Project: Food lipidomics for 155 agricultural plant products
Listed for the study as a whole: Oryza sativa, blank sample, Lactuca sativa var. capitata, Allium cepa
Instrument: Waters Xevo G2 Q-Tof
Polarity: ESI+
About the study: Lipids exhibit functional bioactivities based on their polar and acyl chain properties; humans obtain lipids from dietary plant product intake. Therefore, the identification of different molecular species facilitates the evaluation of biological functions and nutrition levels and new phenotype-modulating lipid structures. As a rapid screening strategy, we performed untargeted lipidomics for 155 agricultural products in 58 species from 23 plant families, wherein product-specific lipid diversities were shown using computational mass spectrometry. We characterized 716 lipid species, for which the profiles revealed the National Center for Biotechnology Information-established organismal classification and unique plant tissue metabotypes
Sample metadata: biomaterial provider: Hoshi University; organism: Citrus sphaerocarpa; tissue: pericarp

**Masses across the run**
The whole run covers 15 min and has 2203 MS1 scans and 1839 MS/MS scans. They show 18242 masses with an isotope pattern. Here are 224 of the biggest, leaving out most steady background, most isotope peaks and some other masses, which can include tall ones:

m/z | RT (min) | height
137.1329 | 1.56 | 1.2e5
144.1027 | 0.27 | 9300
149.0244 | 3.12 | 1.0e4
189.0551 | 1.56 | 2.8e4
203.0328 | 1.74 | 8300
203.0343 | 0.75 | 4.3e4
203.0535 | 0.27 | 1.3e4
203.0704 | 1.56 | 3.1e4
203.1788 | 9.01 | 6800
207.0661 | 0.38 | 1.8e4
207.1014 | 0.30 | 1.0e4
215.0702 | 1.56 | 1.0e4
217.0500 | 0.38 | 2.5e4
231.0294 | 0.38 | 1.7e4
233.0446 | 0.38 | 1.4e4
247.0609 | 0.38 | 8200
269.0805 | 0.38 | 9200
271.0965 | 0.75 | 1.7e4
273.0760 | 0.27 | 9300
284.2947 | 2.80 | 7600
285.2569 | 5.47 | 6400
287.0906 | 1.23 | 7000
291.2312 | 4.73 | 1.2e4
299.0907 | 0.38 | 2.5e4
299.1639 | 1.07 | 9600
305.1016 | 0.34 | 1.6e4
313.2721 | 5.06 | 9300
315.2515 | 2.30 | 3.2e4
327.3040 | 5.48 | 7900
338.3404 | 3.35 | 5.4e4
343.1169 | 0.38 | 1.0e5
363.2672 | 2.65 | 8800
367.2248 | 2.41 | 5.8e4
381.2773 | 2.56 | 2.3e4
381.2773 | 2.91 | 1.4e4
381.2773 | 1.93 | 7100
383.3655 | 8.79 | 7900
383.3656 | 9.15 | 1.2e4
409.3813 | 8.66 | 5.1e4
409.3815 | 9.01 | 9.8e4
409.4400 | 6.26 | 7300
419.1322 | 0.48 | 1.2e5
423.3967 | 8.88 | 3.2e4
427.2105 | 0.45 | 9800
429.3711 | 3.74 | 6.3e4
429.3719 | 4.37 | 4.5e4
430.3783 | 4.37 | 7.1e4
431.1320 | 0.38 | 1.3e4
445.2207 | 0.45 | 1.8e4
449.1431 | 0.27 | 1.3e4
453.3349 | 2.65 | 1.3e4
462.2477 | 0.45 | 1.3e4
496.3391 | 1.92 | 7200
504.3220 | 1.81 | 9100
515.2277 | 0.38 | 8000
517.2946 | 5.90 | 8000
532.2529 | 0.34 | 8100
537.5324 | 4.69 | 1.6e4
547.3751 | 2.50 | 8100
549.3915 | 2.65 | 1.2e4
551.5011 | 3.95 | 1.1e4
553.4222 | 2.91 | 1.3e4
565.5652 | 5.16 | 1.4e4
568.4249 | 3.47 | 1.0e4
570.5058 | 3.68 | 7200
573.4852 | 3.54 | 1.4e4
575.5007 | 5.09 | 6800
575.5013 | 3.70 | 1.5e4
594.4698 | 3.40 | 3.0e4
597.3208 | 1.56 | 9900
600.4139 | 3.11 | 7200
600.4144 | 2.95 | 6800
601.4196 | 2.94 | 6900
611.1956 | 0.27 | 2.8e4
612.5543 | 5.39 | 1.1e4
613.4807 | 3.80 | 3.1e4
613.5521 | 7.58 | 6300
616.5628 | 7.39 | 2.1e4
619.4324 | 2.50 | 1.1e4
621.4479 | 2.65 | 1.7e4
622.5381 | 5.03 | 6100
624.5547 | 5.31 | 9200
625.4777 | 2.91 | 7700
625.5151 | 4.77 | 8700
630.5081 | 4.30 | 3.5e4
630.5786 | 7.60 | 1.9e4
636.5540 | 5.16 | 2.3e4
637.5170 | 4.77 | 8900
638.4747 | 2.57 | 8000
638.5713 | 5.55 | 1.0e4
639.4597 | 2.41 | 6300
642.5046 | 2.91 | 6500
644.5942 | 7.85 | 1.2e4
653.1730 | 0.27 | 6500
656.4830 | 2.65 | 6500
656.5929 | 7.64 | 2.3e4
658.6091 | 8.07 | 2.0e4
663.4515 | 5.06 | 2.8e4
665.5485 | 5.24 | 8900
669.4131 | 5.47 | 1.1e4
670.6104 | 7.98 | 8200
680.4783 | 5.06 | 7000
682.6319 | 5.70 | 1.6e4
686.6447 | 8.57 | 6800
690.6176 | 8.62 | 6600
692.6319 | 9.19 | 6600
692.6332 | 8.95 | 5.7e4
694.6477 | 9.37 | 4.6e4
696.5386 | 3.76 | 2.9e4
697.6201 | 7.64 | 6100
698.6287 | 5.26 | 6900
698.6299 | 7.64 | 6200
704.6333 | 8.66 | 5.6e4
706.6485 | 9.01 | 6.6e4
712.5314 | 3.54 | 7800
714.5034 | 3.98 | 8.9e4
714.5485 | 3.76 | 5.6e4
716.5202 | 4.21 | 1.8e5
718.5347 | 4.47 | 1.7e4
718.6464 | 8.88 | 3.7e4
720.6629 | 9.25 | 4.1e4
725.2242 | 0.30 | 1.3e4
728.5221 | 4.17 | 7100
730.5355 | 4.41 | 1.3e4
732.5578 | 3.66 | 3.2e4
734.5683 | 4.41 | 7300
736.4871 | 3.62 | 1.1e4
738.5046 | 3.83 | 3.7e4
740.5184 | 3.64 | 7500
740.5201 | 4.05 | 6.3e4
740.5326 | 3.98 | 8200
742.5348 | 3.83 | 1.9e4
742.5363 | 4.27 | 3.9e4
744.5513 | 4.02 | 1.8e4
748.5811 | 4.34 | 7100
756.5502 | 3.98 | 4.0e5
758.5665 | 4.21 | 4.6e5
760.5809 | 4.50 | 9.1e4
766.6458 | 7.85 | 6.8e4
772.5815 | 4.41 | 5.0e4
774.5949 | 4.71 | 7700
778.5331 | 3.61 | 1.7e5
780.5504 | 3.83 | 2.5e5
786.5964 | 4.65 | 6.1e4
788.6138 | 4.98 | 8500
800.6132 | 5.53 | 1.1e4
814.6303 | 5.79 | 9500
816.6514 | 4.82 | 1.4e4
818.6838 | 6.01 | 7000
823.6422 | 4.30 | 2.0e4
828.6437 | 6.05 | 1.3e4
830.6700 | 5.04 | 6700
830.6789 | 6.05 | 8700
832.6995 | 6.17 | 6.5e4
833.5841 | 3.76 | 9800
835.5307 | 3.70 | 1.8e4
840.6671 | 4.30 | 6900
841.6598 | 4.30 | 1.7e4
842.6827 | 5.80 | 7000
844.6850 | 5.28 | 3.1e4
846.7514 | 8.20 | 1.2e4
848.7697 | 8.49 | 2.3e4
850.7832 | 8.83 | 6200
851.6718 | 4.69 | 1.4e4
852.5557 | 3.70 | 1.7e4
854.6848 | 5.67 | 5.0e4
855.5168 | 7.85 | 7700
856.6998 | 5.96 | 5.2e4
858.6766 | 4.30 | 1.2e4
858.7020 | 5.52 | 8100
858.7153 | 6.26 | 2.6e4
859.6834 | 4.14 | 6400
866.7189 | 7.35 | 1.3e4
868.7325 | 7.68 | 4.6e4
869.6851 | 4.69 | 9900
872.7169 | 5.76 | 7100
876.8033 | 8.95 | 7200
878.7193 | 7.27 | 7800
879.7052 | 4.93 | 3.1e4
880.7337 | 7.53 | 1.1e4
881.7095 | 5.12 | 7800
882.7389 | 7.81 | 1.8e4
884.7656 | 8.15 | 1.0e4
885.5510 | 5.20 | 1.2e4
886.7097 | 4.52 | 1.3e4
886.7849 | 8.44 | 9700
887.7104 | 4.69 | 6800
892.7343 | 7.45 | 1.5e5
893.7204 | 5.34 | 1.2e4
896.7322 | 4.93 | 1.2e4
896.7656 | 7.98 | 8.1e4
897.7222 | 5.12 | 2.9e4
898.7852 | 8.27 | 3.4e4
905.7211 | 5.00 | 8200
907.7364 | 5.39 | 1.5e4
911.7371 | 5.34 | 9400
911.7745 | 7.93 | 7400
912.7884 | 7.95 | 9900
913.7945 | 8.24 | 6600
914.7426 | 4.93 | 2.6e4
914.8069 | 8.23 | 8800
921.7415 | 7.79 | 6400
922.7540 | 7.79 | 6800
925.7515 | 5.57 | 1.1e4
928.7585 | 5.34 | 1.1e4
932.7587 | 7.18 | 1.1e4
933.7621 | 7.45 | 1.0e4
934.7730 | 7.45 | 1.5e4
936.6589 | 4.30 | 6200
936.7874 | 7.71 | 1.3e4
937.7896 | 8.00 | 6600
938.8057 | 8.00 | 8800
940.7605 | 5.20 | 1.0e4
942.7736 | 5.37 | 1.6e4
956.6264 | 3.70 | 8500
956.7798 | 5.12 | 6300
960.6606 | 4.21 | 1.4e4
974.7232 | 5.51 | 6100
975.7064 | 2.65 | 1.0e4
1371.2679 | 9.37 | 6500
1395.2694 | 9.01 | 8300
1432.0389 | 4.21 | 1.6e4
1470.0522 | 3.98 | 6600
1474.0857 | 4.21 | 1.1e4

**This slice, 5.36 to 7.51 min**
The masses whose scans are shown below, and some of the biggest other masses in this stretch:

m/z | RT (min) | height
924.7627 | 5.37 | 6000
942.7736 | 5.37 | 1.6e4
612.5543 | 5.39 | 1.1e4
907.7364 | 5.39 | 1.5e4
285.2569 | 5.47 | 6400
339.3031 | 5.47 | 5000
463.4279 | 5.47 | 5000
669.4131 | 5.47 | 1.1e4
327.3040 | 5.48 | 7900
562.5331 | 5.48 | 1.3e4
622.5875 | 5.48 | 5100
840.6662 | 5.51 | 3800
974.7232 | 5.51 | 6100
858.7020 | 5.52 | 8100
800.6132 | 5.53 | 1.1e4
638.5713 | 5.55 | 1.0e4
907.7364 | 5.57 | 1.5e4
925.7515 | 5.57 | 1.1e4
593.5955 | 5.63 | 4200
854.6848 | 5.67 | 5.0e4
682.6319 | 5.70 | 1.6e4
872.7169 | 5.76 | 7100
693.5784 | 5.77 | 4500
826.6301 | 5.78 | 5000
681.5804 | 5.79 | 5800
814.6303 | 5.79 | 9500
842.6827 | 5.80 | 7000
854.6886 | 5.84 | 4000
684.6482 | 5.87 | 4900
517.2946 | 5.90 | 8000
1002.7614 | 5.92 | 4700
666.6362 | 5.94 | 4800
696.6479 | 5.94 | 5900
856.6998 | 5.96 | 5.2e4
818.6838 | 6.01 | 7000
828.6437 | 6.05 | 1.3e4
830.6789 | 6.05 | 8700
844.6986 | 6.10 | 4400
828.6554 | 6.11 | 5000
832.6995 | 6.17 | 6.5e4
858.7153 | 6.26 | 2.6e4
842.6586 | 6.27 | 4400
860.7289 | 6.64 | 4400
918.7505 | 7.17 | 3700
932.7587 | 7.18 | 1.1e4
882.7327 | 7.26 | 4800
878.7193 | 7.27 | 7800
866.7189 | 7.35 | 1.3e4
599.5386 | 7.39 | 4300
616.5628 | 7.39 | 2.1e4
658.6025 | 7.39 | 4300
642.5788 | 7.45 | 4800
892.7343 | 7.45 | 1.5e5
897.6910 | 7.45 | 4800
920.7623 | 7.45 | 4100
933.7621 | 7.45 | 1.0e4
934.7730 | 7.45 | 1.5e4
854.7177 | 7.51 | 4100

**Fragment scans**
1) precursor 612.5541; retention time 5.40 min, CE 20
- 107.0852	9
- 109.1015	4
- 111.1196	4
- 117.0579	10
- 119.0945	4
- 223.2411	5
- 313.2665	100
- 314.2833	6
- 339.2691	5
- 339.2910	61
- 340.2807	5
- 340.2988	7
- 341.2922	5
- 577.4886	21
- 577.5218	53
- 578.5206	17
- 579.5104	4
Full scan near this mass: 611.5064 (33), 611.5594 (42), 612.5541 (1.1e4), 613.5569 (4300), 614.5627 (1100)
Composition C37H74NO5+; not identified further. Much of the strong signal is not assigned to this ion.

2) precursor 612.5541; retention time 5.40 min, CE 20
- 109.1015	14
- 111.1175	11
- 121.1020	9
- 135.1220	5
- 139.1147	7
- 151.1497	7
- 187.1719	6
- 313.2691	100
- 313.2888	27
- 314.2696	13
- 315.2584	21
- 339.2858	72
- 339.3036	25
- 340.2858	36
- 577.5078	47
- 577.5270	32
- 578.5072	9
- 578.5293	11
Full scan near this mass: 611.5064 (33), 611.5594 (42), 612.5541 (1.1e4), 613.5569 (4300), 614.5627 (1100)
Composition C37H74NO5+; not identified further. This scan alone may not settle the call. Much of the strong signal is not assigned to this ion.

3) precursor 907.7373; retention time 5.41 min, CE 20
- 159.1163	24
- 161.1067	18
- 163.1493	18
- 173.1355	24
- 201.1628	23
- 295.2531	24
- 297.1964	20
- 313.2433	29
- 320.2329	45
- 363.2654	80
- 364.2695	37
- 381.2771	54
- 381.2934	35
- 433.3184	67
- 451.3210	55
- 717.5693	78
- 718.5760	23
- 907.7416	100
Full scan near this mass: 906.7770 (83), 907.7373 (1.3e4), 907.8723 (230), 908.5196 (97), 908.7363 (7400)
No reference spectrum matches. No formula scored well. Low-mass fragments fit 163.1493 C12H19+, 161.1067 C10H13N2+, 159.1163 C12H15+.

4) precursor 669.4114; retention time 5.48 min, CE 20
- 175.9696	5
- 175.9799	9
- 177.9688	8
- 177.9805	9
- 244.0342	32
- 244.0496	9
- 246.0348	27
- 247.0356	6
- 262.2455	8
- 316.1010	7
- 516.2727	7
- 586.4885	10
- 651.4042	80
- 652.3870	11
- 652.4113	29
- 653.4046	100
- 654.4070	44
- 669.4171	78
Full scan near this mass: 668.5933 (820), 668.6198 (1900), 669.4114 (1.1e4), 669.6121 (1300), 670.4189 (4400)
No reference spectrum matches. No formula scored well. Mass differences fit NH3 to 652.3870, H2O to 651.4042.

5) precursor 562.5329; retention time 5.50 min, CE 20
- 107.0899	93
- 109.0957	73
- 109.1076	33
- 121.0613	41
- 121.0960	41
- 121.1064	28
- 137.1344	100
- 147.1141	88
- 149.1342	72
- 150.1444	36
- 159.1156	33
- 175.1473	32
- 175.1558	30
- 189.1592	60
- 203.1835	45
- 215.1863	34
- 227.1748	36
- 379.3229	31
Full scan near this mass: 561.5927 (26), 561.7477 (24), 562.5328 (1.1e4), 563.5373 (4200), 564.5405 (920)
Ion formula probably C40H68N+. Much of the strong signal is not assigned to this ion.

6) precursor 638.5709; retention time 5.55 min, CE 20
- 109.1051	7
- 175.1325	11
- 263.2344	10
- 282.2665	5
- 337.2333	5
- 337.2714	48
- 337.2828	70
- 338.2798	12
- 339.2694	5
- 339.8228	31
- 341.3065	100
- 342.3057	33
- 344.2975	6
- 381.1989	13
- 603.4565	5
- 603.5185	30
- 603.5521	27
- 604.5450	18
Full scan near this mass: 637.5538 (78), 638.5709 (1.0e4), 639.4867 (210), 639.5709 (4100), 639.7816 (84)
C39H76NO5+; most likely C39H72O5 as [M+NH4]+. No structure assigned.

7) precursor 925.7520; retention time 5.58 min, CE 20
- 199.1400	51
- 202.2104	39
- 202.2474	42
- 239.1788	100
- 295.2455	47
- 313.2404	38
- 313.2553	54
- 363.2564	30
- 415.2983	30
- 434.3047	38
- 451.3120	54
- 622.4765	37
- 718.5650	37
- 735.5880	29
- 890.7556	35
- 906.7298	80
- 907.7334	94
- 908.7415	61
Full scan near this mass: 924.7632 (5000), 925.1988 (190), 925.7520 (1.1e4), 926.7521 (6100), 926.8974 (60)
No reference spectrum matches. No formula scored well.

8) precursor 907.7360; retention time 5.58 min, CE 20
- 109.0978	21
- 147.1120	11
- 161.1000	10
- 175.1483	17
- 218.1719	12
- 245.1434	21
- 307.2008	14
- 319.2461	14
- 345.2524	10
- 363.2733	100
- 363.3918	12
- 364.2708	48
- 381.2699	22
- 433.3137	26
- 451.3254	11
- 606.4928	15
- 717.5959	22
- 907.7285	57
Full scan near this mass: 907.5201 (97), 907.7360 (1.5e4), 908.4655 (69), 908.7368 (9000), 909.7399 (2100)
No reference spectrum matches. No formula scored well. Low-mass fragments fit 147.1120 C6H15N2O2+.

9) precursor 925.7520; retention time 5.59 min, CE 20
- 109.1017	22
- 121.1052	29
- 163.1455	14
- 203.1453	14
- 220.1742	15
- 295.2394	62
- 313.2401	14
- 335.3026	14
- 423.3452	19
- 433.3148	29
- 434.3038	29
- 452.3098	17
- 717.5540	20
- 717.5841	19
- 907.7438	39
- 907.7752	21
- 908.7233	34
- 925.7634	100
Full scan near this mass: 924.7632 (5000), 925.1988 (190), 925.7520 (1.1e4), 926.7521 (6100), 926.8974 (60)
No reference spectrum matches. No formula scored well. Mass differences fit H2O to 907.7438. Low-mass fragments fit 109.1017 C8H13+.

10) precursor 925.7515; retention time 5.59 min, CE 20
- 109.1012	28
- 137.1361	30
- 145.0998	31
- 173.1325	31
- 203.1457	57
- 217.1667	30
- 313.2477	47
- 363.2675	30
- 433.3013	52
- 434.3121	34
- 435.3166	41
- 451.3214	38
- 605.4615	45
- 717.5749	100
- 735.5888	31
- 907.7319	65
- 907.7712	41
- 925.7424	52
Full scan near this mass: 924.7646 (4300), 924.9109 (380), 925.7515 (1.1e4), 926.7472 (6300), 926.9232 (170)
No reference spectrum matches. No formula scored well. Low-mass fragments fit 173.1325 C13H17+, 109.1012 C8H13+.

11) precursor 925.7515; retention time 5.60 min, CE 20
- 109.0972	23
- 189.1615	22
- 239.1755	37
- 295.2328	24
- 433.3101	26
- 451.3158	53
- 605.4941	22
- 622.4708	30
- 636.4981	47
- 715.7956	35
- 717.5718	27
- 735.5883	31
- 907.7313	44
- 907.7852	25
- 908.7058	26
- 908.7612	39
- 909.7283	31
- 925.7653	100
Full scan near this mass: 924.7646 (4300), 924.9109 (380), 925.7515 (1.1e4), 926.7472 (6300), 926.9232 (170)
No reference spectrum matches. No formula scored well.

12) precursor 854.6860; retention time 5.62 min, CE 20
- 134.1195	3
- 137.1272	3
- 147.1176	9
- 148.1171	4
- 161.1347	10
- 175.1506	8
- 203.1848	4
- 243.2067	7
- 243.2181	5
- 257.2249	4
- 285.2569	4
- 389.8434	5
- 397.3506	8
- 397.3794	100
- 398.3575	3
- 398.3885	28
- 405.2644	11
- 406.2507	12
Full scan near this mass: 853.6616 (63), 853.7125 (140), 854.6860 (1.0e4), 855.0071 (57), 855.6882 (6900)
Composition C53H92NO7+; not identified further. This scan alone may not settle the call.

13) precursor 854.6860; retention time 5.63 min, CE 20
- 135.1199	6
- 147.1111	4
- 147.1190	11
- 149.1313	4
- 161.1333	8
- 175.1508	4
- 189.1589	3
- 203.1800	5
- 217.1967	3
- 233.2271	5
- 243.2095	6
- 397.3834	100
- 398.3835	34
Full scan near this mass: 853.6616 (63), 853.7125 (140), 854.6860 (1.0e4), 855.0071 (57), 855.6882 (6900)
CCC=CCC=CCC=CCCCCCCCC(=O)OCC1OC(OC2CCC3(C)C(=CCC4C3CCC3(C)C(C(C)CCC(CC)C(C)C)CCC43)C2)C(O)C(O)C1O or a close isomer (C53H88O7, [M+NH4]+). This scan alone may not settle the call.
Annotated peaks: 161.1333 C12H17+; 203.1800 C15H23+; 233.2271 C17H29+; 243.2095 C18H27+; 397.3834 C29H49+
Structure candidates for C53H88O7 [M+NH4]+, most likely first: 0.24 CCC=CCC=CCC=CCCCCCCCC(=O)OCC1OC(OC2CCC3(C)C(=CCC4C3CCC3(C)C(C(C)CCC(CC)C(C)C)CCC43)C2)C(O)C(O)C1O; 0.76 not listed

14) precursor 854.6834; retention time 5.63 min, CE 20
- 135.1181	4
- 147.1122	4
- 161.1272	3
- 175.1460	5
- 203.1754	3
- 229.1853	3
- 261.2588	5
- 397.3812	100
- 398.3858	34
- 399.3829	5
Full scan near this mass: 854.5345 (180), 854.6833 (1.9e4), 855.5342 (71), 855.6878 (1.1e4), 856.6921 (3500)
CCC=CCC=CCC=CCCCCCCCC(=O)OCC1OC(OC2CCC3(C)C(=CCC4C3CCC3(C)C(C(C)CCC(CC)C(C)C)CCC43)C2)C(O)C(O)C1O or a close isomer (C53H88O7, [M+NH4]+). This scan alone may not settle the call.
Annotated peaks: 261.2588 C19H33+; 397.3812 C29H49+
Structure candidates for C53H88O7 [M+NH4]+, most likely first: 0.24 CCC=CCC=CCC=CCCCCCCCC(=O)OCC1OC(OC2CCC3(C)C(=CCC4C3CCC3(C)C(C(C)CCC(CC)C(C)C)CCC43)C2)C(O)C(O)C1O; 0.76 not listed

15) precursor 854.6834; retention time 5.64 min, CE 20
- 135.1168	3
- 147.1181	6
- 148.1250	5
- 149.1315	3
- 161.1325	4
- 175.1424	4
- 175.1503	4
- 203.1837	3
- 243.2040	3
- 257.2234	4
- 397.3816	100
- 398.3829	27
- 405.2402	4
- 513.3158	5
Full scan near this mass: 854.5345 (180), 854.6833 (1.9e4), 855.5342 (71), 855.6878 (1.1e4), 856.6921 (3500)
CCC=CCC=CCC=CCCCCCCCC(=O)OCC1OC(OC2CCC3(C)C(=CCC4C3CCC3(C)C(C(C)CCC(CC)C(C)C)CCC43)C2)C(O)C(O)C1O or a close isomer (C53H88O7, [M+NH4]+). This scan alone may not settle the call.
Annotated peaks: 397.3816 C29H49+; 405.2402 C27H33O3+
Structure candidates for C53H88O7 [M+NH4]+, most likely first: 0.24 CCC=CCC=CCC=CCCCCCCCC(=O)OCC1OC(OC2CCC3(C)C(=CCC4C3CCC3(C)C(C(C)CCC(CC)C(C)C)CCC43)C2)C(O)C(O)C1O; 0.76 not listed

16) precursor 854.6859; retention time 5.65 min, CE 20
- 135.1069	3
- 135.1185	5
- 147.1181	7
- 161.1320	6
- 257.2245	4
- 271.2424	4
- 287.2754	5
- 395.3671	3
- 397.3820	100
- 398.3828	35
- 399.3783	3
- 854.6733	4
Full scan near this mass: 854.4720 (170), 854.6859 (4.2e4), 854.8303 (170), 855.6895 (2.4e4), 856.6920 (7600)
[M+NH4]+ of C53H88O7; a weak lead is CCC=CCC=CCC=CCCCCCCCC(=O)OCC1OC(OC2CCC3(C)C(=CCC4C3CCC3(C)C(C(C)CCC(CC)C(C)C)CCC43)C2)C(O)C(O)C1O or something close to it. Class: Steroids and steroid derivatives. This scan alone may not settle the call.
Annotated peaks: 161.1320 C12H17+; 397.3820 C29H49+
Structure candidates for C53H88O7 [M+NH4]+, most likely first: 0.19 CCC=CCC=CCC=CCCCCCCCC(=O)OCC1OC(OC2CCC3(C)C(=CCC4C3CCC3(C)C(C(C)CCC(CC)C(C)C)CCC43)C2)C(O)C(O)C1O; 0.81 not listed

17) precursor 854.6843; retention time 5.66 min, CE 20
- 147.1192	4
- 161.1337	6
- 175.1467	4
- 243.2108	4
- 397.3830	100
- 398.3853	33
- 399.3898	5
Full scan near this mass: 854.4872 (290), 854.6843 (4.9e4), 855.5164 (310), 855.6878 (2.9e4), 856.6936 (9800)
CCC=CCC=CCC=CCCCCCCCC(=O)OCC1OC(OC2CCC3(C)C(=CCC4C3CCC3(C)C(C(C)CCC(CC)C(C)C)CCC43)C2)C(O)C(O)C1O or a close isomer (C53H88O7, [M+NH4]+). Class: Steroids and steroid derivatives. This scan alone may not settle the call.
Annotated peaks: 243.2108 C18H27+; 397.3830 C29H49+
Structure candidates for C53H88O7 [M+NH4]+, most likely first: 0.24 CCC=CCC=CCC=CCCCCCCCC(=O)OCC1OC(OC2CCC3(C)C(=CCC4C3CCC3(C)C(C(C)CCC(CC)C(C)C)CCC43)C2)C(O)C(O)C1O; 0.76 not listed

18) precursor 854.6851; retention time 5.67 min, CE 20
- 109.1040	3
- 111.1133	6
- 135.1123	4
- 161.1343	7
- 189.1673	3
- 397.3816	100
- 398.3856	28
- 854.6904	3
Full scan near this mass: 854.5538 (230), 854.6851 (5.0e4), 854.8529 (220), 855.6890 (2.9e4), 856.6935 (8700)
CCC=CCC=CCC=CCCCCCCCC(=O)OCC1OC(OC2CCC3(C)C(=CCC4C3CCC3(C)C(C(C)CCC(CC)C(C)C)CCC43)C2)C(O)C(O)C1O or a close isomer (C53H88O7, [M+NH4]+). This scan alone may not settle the call.
Annotated peaks: 397.3816 C29H49+; 854.6904 C53H92NO7+ precursor
Structure candidates for C53H88O7 [M+NH4]+, most likely first: 0.24 CCC=CCC=CCC=CCCCCCCCC(=O)OCC1OC(OC2CCC3(C)C(=CCC4C3CCC3(C)C(C(C)CCC(CC)C(C)C)CCC43)C2)C(O)C(O)C1O; 0.76 not listed

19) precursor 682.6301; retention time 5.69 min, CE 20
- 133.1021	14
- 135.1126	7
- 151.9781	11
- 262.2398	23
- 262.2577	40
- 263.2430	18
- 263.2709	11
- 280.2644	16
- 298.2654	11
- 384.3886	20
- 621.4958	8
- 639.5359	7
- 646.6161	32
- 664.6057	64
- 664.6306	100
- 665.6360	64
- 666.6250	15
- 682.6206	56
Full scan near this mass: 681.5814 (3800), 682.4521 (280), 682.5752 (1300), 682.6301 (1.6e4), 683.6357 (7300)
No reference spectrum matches. No formula scored well. Low-mass fragments fit 135.1126 C5H15N2O2+, 133.1021 C10H13+.

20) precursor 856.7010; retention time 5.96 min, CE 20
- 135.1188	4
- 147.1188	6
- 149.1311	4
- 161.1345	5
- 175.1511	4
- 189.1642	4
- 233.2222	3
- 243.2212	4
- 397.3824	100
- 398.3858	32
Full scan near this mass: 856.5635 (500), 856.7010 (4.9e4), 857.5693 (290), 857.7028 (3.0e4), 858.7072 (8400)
CCCCCC=CCC=CCCCCCCCC(=O)OCC1OC(OC2CCC3(C)C(=CCC4C3CCC3(C)C(C(C)CCC(CC)C(C)C)CCC43)C2)C(O)C(O)C1O or a close isomer (C53H90O7, [M+NH4]+). Class: Steroids and steroid derivatives. This scan alone may not settle the call.
Annotated peaks: 397.3824 C29H49+
Structure candidates for C53H90O7 [M+NH4]+, most likely first: 0.26 CCCCCC=CCC=CCCCCCCCC(=O)OCC1OC(OC2CCC3(C)C(=CCC4C3CCC3(C)C(C(C)CCC(CC)C(C)C)CCC43)C2)C(O)C(O)C1O; 0.04 CCCCCCC=CCC=CCCCCCCC(=O)OCC1OC(OC2CCC3(C)C(=CCC4C3CCC3(C)C(C(C)CCC(CC)C(C)C)CCC43)C2)C(O)C(O)C1O; 0.04 CCCCCCC=CCC=CCCCCCCCC(=O)OCC1OC(OC2CCC3(C)C(=CCC4C3CCC3(C)C(C(C)CCC(C)C(C)C)CCC43)C2)C(O)C(O)C1O; 0.66 not listed

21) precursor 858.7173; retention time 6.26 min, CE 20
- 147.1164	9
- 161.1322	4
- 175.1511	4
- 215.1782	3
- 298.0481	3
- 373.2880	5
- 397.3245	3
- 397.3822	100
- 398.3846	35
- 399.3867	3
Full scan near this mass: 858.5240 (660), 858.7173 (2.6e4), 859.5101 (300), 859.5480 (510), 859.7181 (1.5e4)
Sitoindoside II, CCCCCCCCC=CCCCCCCCC(=O)OCC1OC(OC2CCC3(C)C(=CCC4C3CCC3(C)C(C(C)CCC(CC)C(C)C)CCC43)C2)C(O)C(O)C1O or a close isomer (C53H92O7, [M+NH4]+). Class: Steroids and steroid derivatives.
Annotated peaks: 147.1164 C11H15+; 373.2880 C28H37+; 397.3822 C29H49+
Structure candidates for C53H92O7 [M+NH4]+, most likely first: 0.39 Sitoindoside II, CCCCCCCCC=CCCCCCCCC(=O)OCC1OC(OC2CCC3(C)C(=CCC4C3CCC3(C)C(C(C)CCC(CC)C(C)C)CCC43)C2)C(O)C(O)C1O; 0.61 not listed

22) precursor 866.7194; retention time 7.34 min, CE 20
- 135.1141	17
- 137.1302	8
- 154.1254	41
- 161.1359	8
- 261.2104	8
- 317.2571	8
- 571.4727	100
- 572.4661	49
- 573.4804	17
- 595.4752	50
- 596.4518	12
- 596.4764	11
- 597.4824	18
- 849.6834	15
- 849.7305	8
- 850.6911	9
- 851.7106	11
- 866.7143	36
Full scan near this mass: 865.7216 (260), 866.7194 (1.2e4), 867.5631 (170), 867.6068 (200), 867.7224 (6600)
Composition C55H96NO6+; not identified further. Class: Glycerolipids.
Annotated peaks: 571.4727 C37H63O4+; 572.4661 C36H62NO4+; 595.4752 C39H63O4+; 850.6911 C54H92NO6+; 866.7143 C55H96NO6+ precursor

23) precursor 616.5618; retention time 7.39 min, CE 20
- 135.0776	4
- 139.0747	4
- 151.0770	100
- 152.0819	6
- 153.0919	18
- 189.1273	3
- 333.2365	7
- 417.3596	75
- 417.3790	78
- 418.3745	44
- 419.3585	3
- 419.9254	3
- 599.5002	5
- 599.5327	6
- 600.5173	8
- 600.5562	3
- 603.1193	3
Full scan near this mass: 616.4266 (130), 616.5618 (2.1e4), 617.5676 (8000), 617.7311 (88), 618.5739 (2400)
Composition C40H74NO3+; not identified further. This scan alone may not settle the call. Much of the strong signal is not assigned to this ion.

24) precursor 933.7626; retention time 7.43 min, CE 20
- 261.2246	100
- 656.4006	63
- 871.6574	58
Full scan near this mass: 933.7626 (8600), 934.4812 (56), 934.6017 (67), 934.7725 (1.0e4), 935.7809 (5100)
Composition C59H101N2O6+; not identified further. Another ion of the same compound would help confirm this. Much of the strong signal is not assigned to this ion.

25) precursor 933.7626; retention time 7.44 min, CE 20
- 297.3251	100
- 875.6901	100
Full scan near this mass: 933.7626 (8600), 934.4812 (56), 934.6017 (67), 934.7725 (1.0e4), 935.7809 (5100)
Ion formula probably C59H101N2O6+. Another ion of the same compound would help confirm this.
Annotated peaks: 297.3251 C19H41N2+; 875.6901 C55H91N2O6+

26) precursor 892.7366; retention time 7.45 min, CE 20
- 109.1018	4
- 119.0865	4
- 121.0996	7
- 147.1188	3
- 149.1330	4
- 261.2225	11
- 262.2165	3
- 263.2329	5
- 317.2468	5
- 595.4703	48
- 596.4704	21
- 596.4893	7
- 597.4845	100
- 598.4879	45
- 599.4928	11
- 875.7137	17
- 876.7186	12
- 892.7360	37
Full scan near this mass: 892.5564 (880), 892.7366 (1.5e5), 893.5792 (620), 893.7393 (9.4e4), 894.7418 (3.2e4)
Composition C57H98NO6+; not identified further. Class: Glycerolipids.
Annotated peaks: 119.0865 C9H11+; 261.2225 C18H29O+; 317.2468 C21H33O2+; 595.4703 C39H63O4+; 596.4704 C38H62NO4+; 596.4893 C35H66NO6+; 597.4845 C39H65O4+; 875.7137 C57H95O6+; 876.7186 C57H96O6+•; 892.7360 C57H98NO6+ precursor

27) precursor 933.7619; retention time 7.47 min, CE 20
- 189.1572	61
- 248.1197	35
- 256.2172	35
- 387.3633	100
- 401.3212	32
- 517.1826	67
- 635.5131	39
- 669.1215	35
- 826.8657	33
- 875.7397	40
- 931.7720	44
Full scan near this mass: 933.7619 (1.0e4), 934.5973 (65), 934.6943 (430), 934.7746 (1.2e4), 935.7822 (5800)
Composition C59H101N2O6+; not identified further. Another ion of the same compound would help confirm this.
Annotated peaks: 248.1197 C18H16O+•; 256.2172 C19H28+•; 387.3633 C27H47O+; 401.3212 C30H41+; 635.5131 C41H67N2O3+; 875.7397 C57H97NO5+•

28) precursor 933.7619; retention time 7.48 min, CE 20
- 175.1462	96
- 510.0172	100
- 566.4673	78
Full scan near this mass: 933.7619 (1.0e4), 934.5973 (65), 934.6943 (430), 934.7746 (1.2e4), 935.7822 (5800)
Composition C59H101N2O6+; not identified further. Another ion of the same compound would help confirm this.

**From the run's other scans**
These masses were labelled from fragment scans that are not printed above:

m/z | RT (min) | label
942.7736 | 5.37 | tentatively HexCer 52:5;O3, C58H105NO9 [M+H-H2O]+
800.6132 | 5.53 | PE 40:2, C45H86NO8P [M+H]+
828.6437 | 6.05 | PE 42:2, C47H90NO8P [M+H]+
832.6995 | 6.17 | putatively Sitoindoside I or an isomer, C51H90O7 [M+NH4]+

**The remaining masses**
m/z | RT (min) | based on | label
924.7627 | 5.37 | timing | probably [M+H-2H2O]+ of the molecule that gives 942.7736 (tentatively HexCer 52:5;O3)
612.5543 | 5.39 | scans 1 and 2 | probably C37H74NO5+ (the spectrum may be mixed)
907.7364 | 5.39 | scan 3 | unassigned
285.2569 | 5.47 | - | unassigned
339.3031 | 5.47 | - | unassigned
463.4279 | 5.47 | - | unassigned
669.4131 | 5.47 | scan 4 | unassigned
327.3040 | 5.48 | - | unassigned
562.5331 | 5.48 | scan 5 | tentatively C40H68N+ (the spectrum may be mixed)
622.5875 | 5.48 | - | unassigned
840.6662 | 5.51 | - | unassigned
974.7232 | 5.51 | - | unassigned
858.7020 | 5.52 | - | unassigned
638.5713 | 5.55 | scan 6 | probably C39H72O5 [M+NH4]+
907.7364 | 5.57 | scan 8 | unassigned
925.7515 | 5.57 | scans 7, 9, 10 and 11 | unassigned
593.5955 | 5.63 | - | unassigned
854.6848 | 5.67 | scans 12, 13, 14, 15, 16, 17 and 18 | likely CCC=CCC=CCC=CCCCCCCCC(=O)OCC1OC(OC2CCC3(C)C(=CCC4C3CCC3(C)C(C(C)CCC(CC)C(C)C)CCC43)C2)C(O)C(O)C1O or an isomer, C53H88O7 [M+NH4]+
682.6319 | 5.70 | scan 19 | unassigned
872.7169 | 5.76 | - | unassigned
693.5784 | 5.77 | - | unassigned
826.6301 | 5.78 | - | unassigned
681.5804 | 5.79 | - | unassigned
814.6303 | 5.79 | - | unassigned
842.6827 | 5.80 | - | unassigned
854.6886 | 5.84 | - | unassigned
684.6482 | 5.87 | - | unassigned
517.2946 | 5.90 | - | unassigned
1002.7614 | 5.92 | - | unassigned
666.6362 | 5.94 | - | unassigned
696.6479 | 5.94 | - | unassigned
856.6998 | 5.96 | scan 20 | likely CCCCCC=CCC=CCCCCCCCC(=O)OCC1OC(OC2CCC3(C)C(=CCC4C3CCC3(C)C(C(C)CCC(CC)C(C)C)CCC43)C2)C(O)C(O)C1O or an isomer, C53H90O7 [M+NH4]+
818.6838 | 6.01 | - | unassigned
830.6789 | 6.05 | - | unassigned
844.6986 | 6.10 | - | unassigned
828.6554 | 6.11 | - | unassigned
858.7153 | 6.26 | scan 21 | Sitoindoside II or an isomer, C53H92O7 [M+NH4]+
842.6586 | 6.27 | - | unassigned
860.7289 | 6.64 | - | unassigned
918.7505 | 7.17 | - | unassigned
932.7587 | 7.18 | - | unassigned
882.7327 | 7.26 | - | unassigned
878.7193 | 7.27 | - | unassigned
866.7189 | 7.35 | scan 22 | C55H96NO6+
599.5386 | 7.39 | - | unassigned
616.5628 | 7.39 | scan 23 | probably C40H74NO3+ (the spectrum may be mixed)
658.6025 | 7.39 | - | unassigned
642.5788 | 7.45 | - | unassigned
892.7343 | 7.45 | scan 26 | C57H98NO6+
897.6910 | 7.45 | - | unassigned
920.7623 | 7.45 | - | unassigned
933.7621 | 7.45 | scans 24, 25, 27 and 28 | probably C59H101N2O6+ (the spectrum may be mixed)
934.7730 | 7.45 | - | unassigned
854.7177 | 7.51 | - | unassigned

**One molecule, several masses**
- At 5.37 min, 2 masses probably come from one molecule, tentatively HexCer 52:5;O3 (C58H105NO9): 942.7736 [M+H-H2O]+ and 924.7627 [M+H-2H2O]+.